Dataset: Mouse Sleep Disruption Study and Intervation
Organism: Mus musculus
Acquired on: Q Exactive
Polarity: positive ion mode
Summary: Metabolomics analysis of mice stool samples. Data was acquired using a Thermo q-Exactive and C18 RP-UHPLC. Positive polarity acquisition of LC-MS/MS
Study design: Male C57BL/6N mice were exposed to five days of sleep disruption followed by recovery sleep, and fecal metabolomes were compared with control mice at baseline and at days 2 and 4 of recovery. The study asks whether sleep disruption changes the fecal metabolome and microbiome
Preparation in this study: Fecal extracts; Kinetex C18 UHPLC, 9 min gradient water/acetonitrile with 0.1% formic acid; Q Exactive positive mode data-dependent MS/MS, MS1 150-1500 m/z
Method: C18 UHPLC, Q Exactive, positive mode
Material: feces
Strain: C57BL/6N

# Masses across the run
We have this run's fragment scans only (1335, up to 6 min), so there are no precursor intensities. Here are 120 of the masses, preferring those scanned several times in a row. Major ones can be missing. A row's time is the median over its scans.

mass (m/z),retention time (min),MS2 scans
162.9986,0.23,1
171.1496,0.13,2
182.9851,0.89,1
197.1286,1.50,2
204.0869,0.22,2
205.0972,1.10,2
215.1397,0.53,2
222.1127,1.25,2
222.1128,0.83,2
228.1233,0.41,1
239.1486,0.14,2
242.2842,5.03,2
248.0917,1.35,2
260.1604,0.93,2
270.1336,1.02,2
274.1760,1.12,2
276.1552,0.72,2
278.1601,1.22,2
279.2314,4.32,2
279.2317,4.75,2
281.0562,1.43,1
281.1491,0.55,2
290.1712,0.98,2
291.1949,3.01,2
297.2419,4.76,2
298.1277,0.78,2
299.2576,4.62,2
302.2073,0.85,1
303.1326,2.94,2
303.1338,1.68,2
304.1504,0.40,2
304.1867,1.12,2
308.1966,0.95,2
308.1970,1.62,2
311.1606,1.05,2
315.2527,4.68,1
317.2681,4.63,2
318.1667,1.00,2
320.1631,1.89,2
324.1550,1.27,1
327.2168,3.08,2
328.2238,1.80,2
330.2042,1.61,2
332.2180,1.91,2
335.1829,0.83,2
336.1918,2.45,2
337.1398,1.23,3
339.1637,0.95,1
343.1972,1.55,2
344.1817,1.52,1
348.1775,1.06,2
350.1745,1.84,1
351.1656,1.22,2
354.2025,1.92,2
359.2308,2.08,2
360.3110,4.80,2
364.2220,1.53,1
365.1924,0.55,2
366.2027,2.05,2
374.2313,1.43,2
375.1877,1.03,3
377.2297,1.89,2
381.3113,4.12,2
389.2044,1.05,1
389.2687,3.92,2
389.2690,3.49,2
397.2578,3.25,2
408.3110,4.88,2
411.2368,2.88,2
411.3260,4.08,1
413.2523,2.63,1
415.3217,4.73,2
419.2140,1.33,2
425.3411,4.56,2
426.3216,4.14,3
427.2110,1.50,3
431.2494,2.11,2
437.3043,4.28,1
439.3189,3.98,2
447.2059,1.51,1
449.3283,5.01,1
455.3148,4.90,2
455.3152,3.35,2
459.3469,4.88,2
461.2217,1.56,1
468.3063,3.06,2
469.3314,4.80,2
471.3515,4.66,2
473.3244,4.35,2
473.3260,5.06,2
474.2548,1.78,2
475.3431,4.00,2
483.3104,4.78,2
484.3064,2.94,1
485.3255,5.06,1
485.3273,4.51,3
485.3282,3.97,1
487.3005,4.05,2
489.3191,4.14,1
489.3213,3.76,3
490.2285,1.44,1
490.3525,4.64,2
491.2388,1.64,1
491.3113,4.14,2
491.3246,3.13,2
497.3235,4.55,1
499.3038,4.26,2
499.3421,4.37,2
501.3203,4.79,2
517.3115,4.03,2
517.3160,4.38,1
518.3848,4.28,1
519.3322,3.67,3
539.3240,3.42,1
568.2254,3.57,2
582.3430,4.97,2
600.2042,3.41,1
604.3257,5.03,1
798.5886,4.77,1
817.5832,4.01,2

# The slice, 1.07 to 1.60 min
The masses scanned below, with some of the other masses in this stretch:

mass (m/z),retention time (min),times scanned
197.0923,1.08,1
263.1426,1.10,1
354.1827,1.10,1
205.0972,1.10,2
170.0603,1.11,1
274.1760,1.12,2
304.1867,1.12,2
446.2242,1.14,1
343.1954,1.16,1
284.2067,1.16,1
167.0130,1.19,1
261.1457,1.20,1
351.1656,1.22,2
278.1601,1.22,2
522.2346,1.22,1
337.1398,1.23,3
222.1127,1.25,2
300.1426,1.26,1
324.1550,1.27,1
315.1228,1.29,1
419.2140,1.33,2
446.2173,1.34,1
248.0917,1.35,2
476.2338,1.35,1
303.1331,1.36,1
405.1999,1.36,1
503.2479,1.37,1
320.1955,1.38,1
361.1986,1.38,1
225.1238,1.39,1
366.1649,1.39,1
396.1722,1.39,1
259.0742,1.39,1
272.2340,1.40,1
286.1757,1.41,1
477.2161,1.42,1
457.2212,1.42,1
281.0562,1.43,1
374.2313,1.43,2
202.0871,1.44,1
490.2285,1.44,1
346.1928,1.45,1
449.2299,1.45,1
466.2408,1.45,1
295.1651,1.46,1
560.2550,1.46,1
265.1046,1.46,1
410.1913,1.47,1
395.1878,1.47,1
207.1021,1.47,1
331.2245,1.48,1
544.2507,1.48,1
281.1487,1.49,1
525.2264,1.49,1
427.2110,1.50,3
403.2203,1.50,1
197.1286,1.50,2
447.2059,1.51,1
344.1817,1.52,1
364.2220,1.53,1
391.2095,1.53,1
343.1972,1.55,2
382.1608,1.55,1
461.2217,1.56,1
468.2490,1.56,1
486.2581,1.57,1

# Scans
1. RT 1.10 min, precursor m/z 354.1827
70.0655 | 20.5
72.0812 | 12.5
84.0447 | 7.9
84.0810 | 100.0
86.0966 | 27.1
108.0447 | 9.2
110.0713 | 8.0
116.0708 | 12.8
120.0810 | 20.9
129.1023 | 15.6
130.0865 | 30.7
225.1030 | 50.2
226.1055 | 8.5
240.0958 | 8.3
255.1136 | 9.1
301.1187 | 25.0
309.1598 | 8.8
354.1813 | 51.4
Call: Small ions: 116.0708 C5H10NO2+, 86.0966 C5H12N+, 84.0810 C5H10N+, 84.0447 C4H6NO+, 72.0812 C4H10N+, 70.0655 C4H8N+. Candidate ion formulas, none certain: C20H24N3O3+ 0.10.

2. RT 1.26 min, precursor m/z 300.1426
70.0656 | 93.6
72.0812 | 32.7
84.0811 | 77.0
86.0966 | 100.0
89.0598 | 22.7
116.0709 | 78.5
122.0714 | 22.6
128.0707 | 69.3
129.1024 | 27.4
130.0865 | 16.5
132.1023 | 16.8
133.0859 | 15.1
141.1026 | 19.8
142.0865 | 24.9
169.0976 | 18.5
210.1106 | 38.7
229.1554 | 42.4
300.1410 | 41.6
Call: Ion C12H23NNaO6+, likely [M+Na]+ of C12H23NO6; structure open. Another ion of the same compound would help confirm this.
Annotated peaks:
  300.1410 precursor
  210.1106 C9H17NNaO3+ loss of C3H6O3
  142.0865 C7H12NO2+
  133.0859 C6H13O3+
  132.1023 C6H14NO2+
  128.0707 C6H10NO2+
  116.0709 C5H10NO2+
  89.0598 C4H9O2+
  86.0966 C5H12N+
  84.0811 C5H10N+
  72.0812 C4H10N+
  70.0656 C4H8N+

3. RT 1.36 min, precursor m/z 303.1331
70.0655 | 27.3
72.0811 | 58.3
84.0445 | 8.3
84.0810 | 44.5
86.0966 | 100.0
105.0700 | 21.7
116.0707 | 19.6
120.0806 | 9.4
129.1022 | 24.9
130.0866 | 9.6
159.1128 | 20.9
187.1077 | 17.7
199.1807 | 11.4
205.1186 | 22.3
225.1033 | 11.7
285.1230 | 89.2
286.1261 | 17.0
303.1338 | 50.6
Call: Tentative composition C14H20N2NaO4+. Another ion of the same compound would help confirm this.
Annotated peaks:
  303.1338 precursor
  285.1230 C14H18N2NaO3+ loss of H2O
  225.1033 C14H13N2O+
  205.1186 C8H17N2O4+ loss of C6H3Na
  187.1077 C8H15N2O3+
  159.1128 C7H15N2O2+
  116.0707 C5H10NO2+
  105.0700 C8H9+
  86.0966 C5H12N+
  84.0810 C5H10N+
  84.0445 C4H6NO+
  72.0811 C4H10N+
  70.0655 C4H8N+

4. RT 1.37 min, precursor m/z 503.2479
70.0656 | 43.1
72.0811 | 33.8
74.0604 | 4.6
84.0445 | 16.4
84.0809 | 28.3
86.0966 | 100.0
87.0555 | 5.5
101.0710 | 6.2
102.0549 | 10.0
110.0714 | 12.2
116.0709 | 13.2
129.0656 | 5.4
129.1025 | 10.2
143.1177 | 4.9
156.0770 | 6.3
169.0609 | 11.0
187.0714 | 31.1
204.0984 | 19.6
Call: Ion C20H35N6O9+, likely [M+H]+ of C20H34N6O9; structure open. This scan alone may not settle the call.
Annotated peaks:
  204.0984 C7H14N3O4+
  187.0714 C7H11N2O4+
  169.0609 C7H9N2O3+
  156.0770 C6H10N3O2+
  143.1177 C7H15N2O+
  129.0656 C5H9N2O2+
  116.0709 C5H10NO2+
  110.0714 C5H8N3+
  102.0549 C4H8NO2+
  101.0710 C4H9N2O+
  87.0555 C3H7N2O+
  86.0966 C5H12N+
  84.0809 C5H10N+
  84.0445 C4H6NO+
  74.0604 C3H8NO+
  72.0811 C4H10N+
  70.0656 C4H8N+

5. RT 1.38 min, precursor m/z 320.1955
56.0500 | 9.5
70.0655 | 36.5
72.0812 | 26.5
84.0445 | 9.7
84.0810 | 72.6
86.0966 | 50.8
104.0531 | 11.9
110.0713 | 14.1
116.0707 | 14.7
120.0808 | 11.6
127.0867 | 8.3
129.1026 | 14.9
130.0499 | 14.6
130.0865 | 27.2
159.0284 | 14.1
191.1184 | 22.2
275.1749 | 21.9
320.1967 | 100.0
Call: Precursor loses CH3NO to 275.1749. Small ions: 130.0499 C5H8NO3+, 116.0707 C5H10NO2+, 86.0966 C5H12N+, 84.0810 C5H10N+, 84.0445 C4H6NO+, 72.0812 C4H10N+, 70.0655 C4H8N+, 56.0500 C3H6N+. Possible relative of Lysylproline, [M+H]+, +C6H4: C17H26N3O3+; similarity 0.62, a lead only.

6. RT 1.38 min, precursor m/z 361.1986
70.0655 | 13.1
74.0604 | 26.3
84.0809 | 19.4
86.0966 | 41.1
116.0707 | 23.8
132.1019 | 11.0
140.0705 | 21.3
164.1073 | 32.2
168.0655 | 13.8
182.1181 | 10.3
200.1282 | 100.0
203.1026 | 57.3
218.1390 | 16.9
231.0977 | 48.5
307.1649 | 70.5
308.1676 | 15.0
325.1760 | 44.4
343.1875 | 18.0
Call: Ion C16H29N2O7+, likely [M+H]+ of C16H28N2O7; structure open. Class: Carboxylic acids and derivatives.
Annotated peaks:
  343.1875 C16H27N2O6+ loss of H2O
  325.1760 C16H25N2O5+ loss of 2 H2O
  307.1649 C16H23N2O4+ loss of 3 H2O
  231.0977 C9H15N2O5+
  218.1390 C10H20NO4+
  203.1026 C8H15N2O4+
  200.1282 C10H18NO3+
  182.1181 C10H16NO2+
  168.0655 C8H10NO3+
  164.1073 C10H14NO+
  140.0705 C7H10NO2+
  132.1019 C6H14NO2+
  116.0707 C5H10NO2+
  86.0966 C5H12N+
  84.0809 C5H10N+
  74.0604 C3H8NO+
  70.0655 C4H8N+

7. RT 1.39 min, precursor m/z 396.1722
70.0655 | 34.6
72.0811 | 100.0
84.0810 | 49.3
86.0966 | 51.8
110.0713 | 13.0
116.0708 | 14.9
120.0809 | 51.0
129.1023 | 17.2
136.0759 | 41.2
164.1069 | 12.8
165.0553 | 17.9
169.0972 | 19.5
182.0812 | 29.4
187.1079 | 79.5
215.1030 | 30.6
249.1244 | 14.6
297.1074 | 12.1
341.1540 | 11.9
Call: Small ions: 116.0708 C5H10NO2+, 86.0966 C5H12N+, 84.0810 C5H10N+, 72.0811 C4H10N+, 70.0655 C4H8N+.

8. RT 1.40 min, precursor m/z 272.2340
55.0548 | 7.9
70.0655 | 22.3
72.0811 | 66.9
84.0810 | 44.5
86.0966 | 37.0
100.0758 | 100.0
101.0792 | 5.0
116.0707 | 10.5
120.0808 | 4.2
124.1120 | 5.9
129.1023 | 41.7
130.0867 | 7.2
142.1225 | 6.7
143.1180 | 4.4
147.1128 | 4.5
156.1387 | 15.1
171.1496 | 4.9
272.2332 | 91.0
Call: Ion C14H30N3O2+, likely [M+H]+ of C14H29N3O2; structure open.
Annotated peaks:
  272.2332 precursor
  171.1496 C9H19N2O+
  156.1387 C9H18NO+
  147.1128 C6H15N2O2+
  143.1180 C7H15N2O+
  142.1225 C8H16NO+
  124.1120 C8H14N+
  116.0707 C5H10NO2+
  100.0758 C5H10NO+
  86.0966 C5H12N+
  84.0810 C5H10N+
  72.0811 C4H10N+
  70.0655 C4H8N+
  55.0548 C4H7+

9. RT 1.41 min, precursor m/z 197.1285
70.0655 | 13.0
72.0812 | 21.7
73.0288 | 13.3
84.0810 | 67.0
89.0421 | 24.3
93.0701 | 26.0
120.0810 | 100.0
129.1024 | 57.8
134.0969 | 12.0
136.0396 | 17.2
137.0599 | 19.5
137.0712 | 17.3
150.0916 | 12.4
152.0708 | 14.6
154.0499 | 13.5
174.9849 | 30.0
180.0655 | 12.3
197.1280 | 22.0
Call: Tentative composition C10H17N2O2+. May be an in-source fragment.
Annotated peaks:
  197.1280 precursor
  152.0708 C8H10NO2+ loss of C2H7N
  150.0916 C9H12NO+ loss of CH5NO
  137.0712 C7H9N2O+ loss of C3H8O
  137.0599 C8H9O2+ loss of C2H8N2
  134.0969 C9H12N+ loss of CH5NO2
  93.0701 C7H9+
  84.0810 C5H10N+
  73.0288 C3H5O2+
  72.0812 C4H10N+
  70.0655 C4H8N+

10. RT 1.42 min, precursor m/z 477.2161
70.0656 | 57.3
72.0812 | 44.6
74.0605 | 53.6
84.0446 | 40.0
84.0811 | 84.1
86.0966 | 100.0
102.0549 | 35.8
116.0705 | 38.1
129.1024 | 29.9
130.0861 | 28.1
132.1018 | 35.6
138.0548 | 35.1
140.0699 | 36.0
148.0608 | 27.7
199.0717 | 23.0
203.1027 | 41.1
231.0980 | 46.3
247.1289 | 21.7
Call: Tentative composition C19H33N4O10+. This scan alone may not settle the call.
Annotated peaks:
  247.1289 C10H19N2O5+
  231.0980 C9H15N2O5+
  203.1027 C8H15N2O4+
  199.0717 C8H11N2O4+
  148.0608 C5H10NO4+
  140.0699 C7H10NO2+
  138.0548 C7H8NO2+
  132.1018 C6H14NO2+
  116.0705 C5H10NO2+
  102.0549 C4H8NO2+
  86.0966 C5H12N+
  84.0811 C5H10N+
  84.0446 C4H6NO+
  74.0605 C3H8NO+
  72.0812 C4H10N+
  70.0656 C4H8N+

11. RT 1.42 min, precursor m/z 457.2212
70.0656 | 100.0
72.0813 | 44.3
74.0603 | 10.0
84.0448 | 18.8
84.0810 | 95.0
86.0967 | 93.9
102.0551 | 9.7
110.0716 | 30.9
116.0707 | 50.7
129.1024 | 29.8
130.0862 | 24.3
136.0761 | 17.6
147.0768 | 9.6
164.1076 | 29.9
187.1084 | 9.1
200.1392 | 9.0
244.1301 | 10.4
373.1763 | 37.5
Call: Small ions: 164.1076 C10H14NO+, 116.0707 C5H10NO2+, 102.0551 C4H8NO2+, 86.0967 C5H12N+, 84.0810 C5H10N+, 84.0448 C4H6NO+, 74.0603 C3H8NO+, 72.0813 C4H10N+, 70.0656 C4H8N+.

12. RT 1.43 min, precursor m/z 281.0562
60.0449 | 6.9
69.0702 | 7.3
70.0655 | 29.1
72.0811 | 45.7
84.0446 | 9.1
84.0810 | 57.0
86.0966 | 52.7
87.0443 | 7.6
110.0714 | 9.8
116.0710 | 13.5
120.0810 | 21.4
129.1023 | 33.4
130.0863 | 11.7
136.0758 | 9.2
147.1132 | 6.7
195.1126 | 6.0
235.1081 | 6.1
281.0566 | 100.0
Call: Ion C10H14N2NaO4S+, likely [M+Na]+ of C10H14N2O4S; structure open. Class: Carboxylic acids and derivatives. Another ion of the same compound would help confirm this.
Annotated peaks:
  281.0566 precursor
  136.0758 C8H10NO+
  116.0710 C5H10NO2+
  87.0443 C4H7O2+
  86.0966 C5H12N+
  84.0810 C5H10N+
  84.0446 C4H6NO+
  72.0811 C4H10N+
  70.0655 C4H8N+
  69.0702 C5H9+
  60.0449 C2H6NO+

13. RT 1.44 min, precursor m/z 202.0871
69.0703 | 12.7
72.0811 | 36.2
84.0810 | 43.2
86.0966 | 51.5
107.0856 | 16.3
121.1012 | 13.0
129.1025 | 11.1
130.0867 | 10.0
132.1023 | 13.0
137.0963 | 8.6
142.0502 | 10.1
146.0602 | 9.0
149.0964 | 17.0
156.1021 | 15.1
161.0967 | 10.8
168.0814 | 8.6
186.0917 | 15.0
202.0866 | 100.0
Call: Small ions: 107.0856 C8H11+, 69.0703 C5H9+. Candidate ion formulas, none certain: C12H12NO2+ 0.29.

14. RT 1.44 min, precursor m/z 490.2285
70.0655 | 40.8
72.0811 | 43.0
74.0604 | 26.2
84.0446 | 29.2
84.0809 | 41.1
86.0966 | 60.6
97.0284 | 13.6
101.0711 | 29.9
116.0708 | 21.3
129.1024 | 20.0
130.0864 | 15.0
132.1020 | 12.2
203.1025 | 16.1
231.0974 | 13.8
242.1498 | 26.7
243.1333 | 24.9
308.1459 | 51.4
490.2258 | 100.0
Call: Tentative composition C21H33N5NaO7+. Another ion of the same compound would help confirm this.
Annotated peaks:
  490.2258 precursor
  242.1498 C11H20N3O3+
  231.0974 C9H15N2O5+
  203.1025 C8H15N2O4+
  132.1020 C6H14NO2+
  116.0708 C5H10NO2+
  101.0711 C4H9N2O+
  97.0284 C5H5O2+
  86.0966 C5H12N+
  84.0809 C5H10N+
  84.0446 C4H6NO+
  74.0604 C3H8NO+
  72.0811 C4H10N+
  70.0655 C4H8N+

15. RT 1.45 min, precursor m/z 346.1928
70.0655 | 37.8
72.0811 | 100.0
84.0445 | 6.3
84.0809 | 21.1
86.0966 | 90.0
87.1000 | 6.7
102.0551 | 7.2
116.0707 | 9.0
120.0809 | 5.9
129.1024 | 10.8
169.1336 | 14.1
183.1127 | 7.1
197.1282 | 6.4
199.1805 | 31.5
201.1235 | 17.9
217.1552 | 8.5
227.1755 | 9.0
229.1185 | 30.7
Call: Small ions: 116.0707 C5H10NO2+, 102.0551 C4H8NO2+, 86.0966 C5H12N+, 84.0809 C5H10N+, 84.0445 C4H6NO+, 72.0811 C4H10N+, 70.0655 C4H8N+. Candidate ion formulas, none certain: C19H25FN3O2+ 0.12.

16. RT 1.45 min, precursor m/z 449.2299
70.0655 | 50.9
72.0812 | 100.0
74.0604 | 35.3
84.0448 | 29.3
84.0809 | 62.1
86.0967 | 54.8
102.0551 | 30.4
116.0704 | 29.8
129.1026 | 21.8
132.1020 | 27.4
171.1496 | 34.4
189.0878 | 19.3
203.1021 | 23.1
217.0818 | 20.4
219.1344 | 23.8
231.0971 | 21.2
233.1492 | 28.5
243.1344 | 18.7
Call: Small ions: 116.0704 C5H10NO2+, 102.0551 C4H8NO2+, 86.0967 C5H12N+, 84.0809 C5H10N+, 84.0448 C4H6NO+, 74.0604 C3H8NO+, 72.0812 C4H10N+, 70.0655 C4H8N+. Candidate ion formulas, none certain: C23H33N2O7+ 0.11.

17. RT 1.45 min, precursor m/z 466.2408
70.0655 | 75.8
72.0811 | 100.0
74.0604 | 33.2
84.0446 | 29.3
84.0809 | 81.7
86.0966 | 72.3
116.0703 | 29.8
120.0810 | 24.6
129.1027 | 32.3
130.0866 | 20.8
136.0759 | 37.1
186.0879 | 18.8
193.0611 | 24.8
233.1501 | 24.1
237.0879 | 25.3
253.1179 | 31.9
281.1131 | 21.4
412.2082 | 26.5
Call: Precursor loses 3 H2O to 412.2082. Small ions: 116.0703 C5H10NO2+, 86.0966 C5H12N+, 84.0809 C5H10N+, 84.0446 C4H6NO+, 74.0604 C3H8NO+, 72.0811 C4H10N+, 70.0655 C4H8N+.

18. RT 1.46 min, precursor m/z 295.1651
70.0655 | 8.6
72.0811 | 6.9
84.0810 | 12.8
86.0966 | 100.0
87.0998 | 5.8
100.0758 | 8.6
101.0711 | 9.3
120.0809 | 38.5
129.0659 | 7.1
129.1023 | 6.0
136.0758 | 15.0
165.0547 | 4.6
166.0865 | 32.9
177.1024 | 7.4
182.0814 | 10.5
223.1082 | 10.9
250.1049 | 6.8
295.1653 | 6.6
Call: [M+H]+ of C15H22N2O4; probably H-Tyr-Leu-OH, CC(C)CC(NC(=O)C(N)Cc1ccc(O)cc1)C(=O)O or a near isomer. Class: Carboxylic acids and derivatives.
Annotated peaks:
  295.1653 precursor
  223.1082 C11H15N2O3+ loss of C4H8O
  182.0814 C9H12NO3+
  177.1024 C10H13N2O+
  166.0865 C9H12NO2+
  165.0547 C9H9O3+
  136.0758 C8H10NO+
  129.0659 C5H9N2O2+
  101.0711 C4H9N2O+
  100.0758 C5H10NO+
  86.0966 C5H12N+
  84.0810 C5H10N+
  72.0811 C4H10N+
  70.0655 C4H8N+

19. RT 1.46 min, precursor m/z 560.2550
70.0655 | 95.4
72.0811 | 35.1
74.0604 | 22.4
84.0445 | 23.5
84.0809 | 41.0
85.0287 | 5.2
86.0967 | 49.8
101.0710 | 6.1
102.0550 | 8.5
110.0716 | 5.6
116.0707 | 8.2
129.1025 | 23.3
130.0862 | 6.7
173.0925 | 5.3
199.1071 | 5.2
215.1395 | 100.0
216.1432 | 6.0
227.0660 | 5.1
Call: Tentative composition C23H38N5O11+.
Annotated peaks:
  227.0660 C9H11N2O5+
  215.1395 C10H19N2O3+
  199.1071 C9H15N2O3+
  173.0925 C7H13N2O3+
  116.0707 C5H10NO2+
  110.0716 C5H8N3+
  102.0550 C4H8NO2+
  101.0710 C4H9N2O+
  86.0967 C5H12N+
  85.0287 C4H5O2+
  84.0809 C5H10N+
  84.0445 C4H6NO+
  74.0604 C3H8NO+
  72.0811 C4H10N+
  70.0655 C4H8N+

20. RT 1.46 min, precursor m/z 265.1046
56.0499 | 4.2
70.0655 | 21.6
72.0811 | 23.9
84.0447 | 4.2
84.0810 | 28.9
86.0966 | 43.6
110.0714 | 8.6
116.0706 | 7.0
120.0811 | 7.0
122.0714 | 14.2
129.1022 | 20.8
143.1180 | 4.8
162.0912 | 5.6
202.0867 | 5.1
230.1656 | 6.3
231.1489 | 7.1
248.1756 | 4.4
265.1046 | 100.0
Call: Small ions: 116.0706 C5H10NO2+, 86.0966 C5H12N+, 84.0810 C5H10N+, 84.0447 C4H6NO+, 72.0811 C4H10N+, 70.0655 C4H8N+, 56.0499 C3H6N+.

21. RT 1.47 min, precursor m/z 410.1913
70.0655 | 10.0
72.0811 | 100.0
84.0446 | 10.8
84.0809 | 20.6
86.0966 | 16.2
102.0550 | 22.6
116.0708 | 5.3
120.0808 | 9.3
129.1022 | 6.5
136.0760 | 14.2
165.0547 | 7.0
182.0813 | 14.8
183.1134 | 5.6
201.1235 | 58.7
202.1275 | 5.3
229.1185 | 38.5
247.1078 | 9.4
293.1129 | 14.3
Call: Ion C19H28N3O7+, likely [M+H]+ of C19H27N3O7; structure open.
Possible structures for C19H27N3O7 [M+H]+ (probability):
  Val-Glu-Tyr, CC(C)C(N)C(=O)NC(CCC(=O)O)C(=O)NC(Cc1ccc(O)cc1)C(=O)O (15%)
  Glu-Val-Tyr, CC(C)C(NC(=O)C(N)CCC(=O)O)C(=O)NC(Cc1ccc(O)cc1)C(=O)O (9%)
  other (76%)
Annotated peaks:
  293.1129 C14H17N2O5+
  247.1078 C13H15N2O3+
  229.1185 C10H17N2O4+
  201.1235 C9H17N2O3+
  183.1134 C9H15N2O2+
  182.0813 C9H12NO3+
  165.0547 C9H9O3+
  136.0760 C8H10NO+
  116.0708 C5H10NO2+
  102.0550 C4H8NO2+
  86.0966 C5H12N+
  84.0809 C5H10N+
  84.0446 C4H6NO+
  72.0811 C4H10N+
  70.0655 C4H8N+

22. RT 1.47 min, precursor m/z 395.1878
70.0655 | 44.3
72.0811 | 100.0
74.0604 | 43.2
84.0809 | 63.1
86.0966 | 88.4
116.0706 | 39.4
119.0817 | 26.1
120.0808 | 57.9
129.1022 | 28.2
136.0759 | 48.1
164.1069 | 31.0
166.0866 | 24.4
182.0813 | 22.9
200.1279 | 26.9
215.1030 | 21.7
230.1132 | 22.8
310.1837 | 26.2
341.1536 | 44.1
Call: Small ions: 119.0817 C4H11N2O2+, 116.0706 C5H10NO2+, 86.0966 C5H12N+, 84.0809 C5H10N+, 74.0604 C3H8NO+, 72.0811 C4H10N+, 70.0655 C4H8N+. Candidate ion formulas, none certain: C13H27N6O8+ 0.19.

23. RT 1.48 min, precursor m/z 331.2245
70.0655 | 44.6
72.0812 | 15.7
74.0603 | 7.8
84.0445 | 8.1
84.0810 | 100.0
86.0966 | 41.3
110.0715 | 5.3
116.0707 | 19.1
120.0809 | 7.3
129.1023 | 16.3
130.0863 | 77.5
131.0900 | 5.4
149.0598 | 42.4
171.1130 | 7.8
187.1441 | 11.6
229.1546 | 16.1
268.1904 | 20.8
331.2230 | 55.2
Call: Ion C16H31N2O5+, likely [M+H]+ of C16H30N2O5; structure open.
Annotated peaks:
  331.2230 precursor
  268.1904 C15H26NO3+ loss of CH5NO2
  229.1546 C11H21N2O3+
  187.1441 C9H19N2O2+
  171.1130 C8H15N2O2+
  149.0598 C9H9O2+
  116.0707 C5H10NO2+
  86.0966 C5H12N+
  84.0810 C5H10N+
  84.0445 C4H6NO+
  74.0603 C3H8NO+
  72.0812 C4H10N+
  70.0655 C4H8N+

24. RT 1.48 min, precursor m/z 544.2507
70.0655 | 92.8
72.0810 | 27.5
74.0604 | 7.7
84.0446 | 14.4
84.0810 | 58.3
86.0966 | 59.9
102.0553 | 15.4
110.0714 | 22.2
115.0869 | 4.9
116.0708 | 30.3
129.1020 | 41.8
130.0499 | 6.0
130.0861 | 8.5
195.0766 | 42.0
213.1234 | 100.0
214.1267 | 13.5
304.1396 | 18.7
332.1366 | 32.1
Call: Small ions: 130.0499 C5H8NO3+, 116.0708 C5H10NO2+, 102.0553 C4H8NO2+, 86.0966 C5H12N+, 84.0810 C5H10N+, 84.0446 C4H6NO+, 74.0604 C3H8NO+, 72.0810 C4H10N+, 70.0655 C4H8N+.

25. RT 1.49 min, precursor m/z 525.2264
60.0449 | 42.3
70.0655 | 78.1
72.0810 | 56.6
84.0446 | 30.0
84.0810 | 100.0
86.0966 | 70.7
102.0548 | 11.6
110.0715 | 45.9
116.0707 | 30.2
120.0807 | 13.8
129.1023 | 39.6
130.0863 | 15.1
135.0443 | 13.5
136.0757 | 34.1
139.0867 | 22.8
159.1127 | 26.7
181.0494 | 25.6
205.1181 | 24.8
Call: Tentative composition C20H34N6NaO9+. Another ion of the same compound would help confirm this.
Annotated peaks:
  159.1127 C7H15N2O2+
  139.0867 C7H11N2O+
  136.0757 C8H10NO+
  135.0443 C8H7O2+
  116.0707 C5H10NO2+
  110.0715 C5H8N3+
  102.0548 C4H8NO2+
  86.0966 C5H12N+
  84.0810 C5H10N+
  84.0446 C4H6NO+
  72.0810 C4H10N+
  70.0655 C4H8N+
  60.0449 C2H6NO+

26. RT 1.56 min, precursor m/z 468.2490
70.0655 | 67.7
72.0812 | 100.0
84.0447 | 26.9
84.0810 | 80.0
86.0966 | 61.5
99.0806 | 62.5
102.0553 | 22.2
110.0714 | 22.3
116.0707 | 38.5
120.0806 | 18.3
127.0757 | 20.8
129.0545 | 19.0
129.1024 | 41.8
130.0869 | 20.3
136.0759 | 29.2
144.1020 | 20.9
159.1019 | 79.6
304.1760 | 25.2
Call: Small ions: 116.0707 C5H10NO2+, 102.0553 C4H8NO2+, 86.0966 C5H12N+, 84.0810 C5H10N+, 84.0447 C4H6NO+, 72.0812 C4H10N+, 70.0655 C4H8N+. Candidate ion formulas, none certain: C26H34N3O5+ 0.39.

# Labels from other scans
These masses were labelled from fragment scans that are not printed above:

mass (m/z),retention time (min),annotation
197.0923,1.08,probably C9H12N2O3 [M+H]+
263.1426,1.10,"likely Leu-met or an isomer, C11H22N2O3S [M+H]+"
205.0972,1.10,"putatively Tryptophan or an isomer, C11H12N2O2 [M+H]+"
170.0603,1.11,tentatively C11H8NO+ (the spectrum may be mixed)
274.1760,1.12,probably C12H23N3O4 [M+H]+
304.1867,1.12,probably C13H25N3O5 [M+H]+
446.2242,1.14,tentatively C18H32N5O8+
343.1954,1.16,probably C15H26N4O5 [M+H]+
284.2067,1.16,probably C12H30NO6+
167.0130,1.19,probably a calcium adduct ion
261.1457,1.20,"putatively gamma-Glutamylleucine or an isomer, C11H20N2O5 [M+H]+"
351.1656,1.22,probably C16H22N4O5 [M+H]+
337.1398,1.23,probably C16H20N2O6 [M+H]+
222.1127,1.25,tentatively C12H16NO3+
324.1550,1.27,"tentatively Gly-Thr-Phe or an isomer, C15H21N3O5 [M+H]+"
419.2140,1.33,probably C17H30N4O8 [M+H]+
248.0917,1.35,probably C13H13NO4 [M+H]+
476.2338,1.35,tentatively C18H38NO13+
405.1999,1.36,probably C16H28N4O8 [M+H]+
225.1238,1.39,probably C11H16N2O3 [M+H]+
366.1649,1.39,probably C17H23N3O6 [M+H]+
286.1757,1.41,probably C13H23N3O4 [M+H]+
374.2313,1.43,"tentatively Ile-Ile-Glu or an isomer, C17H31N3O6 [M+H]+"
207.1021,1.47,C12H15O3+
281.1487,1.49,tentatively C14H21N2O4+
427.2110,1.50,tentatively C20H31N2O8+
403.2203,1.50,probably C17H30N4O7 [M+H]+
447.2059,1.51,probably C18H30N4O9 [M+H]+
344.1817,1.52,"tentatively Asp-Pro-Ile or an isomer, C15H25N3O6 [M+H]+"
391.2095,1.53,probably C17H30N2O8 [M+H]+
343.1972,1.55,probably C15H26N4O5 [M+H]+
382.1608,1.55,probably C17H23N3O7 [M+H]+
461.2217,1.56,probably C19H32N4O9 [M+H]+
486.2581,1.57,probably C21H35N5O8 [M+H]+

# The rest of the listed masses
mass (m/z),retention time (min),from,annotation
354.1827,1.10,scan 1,no label
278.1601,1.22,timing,probably [M+H]+ of the molecule that gives 300.1426 (C12H23NO6)
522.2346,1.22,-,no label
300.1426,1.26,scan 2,probably C12H23NO6 [M+Na]+
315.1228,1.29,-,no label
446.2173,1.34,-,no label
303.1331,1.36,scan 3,tentatively C14H20N2NaO4+
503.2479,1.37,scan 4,probably C20H34N6O9 [M+H]+
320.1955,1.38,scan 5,no label
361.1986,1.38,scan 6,probably C16H28N2O7 [M+H]+
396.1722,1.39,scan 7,no label
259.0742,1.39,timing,probably [M+H]+ of the molecule that gives 281.0562 (C10H14N2O4S)
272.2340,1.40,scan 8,probably C14H29N3O2 [M+H]+
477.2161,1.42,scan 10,tentatively C19H33N4O10+
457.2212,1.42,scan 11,no label
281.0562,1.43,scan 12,probably C10H14N2O4S [M+Na]+
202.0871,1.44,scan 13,no label
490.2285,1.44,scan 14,tentatively C21H33N5NaO7+
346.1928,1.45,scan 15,no label
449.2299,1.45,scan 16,no label
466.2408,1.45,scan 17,no label
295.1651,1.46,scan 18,"likely H-Tyr-Leu-OH or an isomer, C15H22N2O4 [M+H]+"
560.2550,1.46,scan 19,tentatively C23H38N5O11+
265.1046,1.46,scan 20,no label
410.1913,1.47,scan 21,probably C19H27N3O7 [M+H]+
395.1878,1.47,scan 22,no label
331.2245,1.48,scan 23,probably C16H30N2O5 [M+H]+
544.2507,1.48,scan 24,no label
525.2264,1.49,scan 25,tentatively C20H34N6NaO9+
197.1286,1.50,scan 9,tentatively C10H17N2O2+
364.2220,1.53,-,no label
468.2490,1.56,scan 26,no label

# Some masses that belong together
- At 1.26 min, 2 masses probably come from one molecule, C12H23NO6: 300.1426 [M+Na]+ and 278.1601 [M+H]+.
- At 1.43 min, 2 masses probably come from one molecule, C10H14N2O4S: 281.0562 [M+Na]+ and 259.0742 [M+H]+.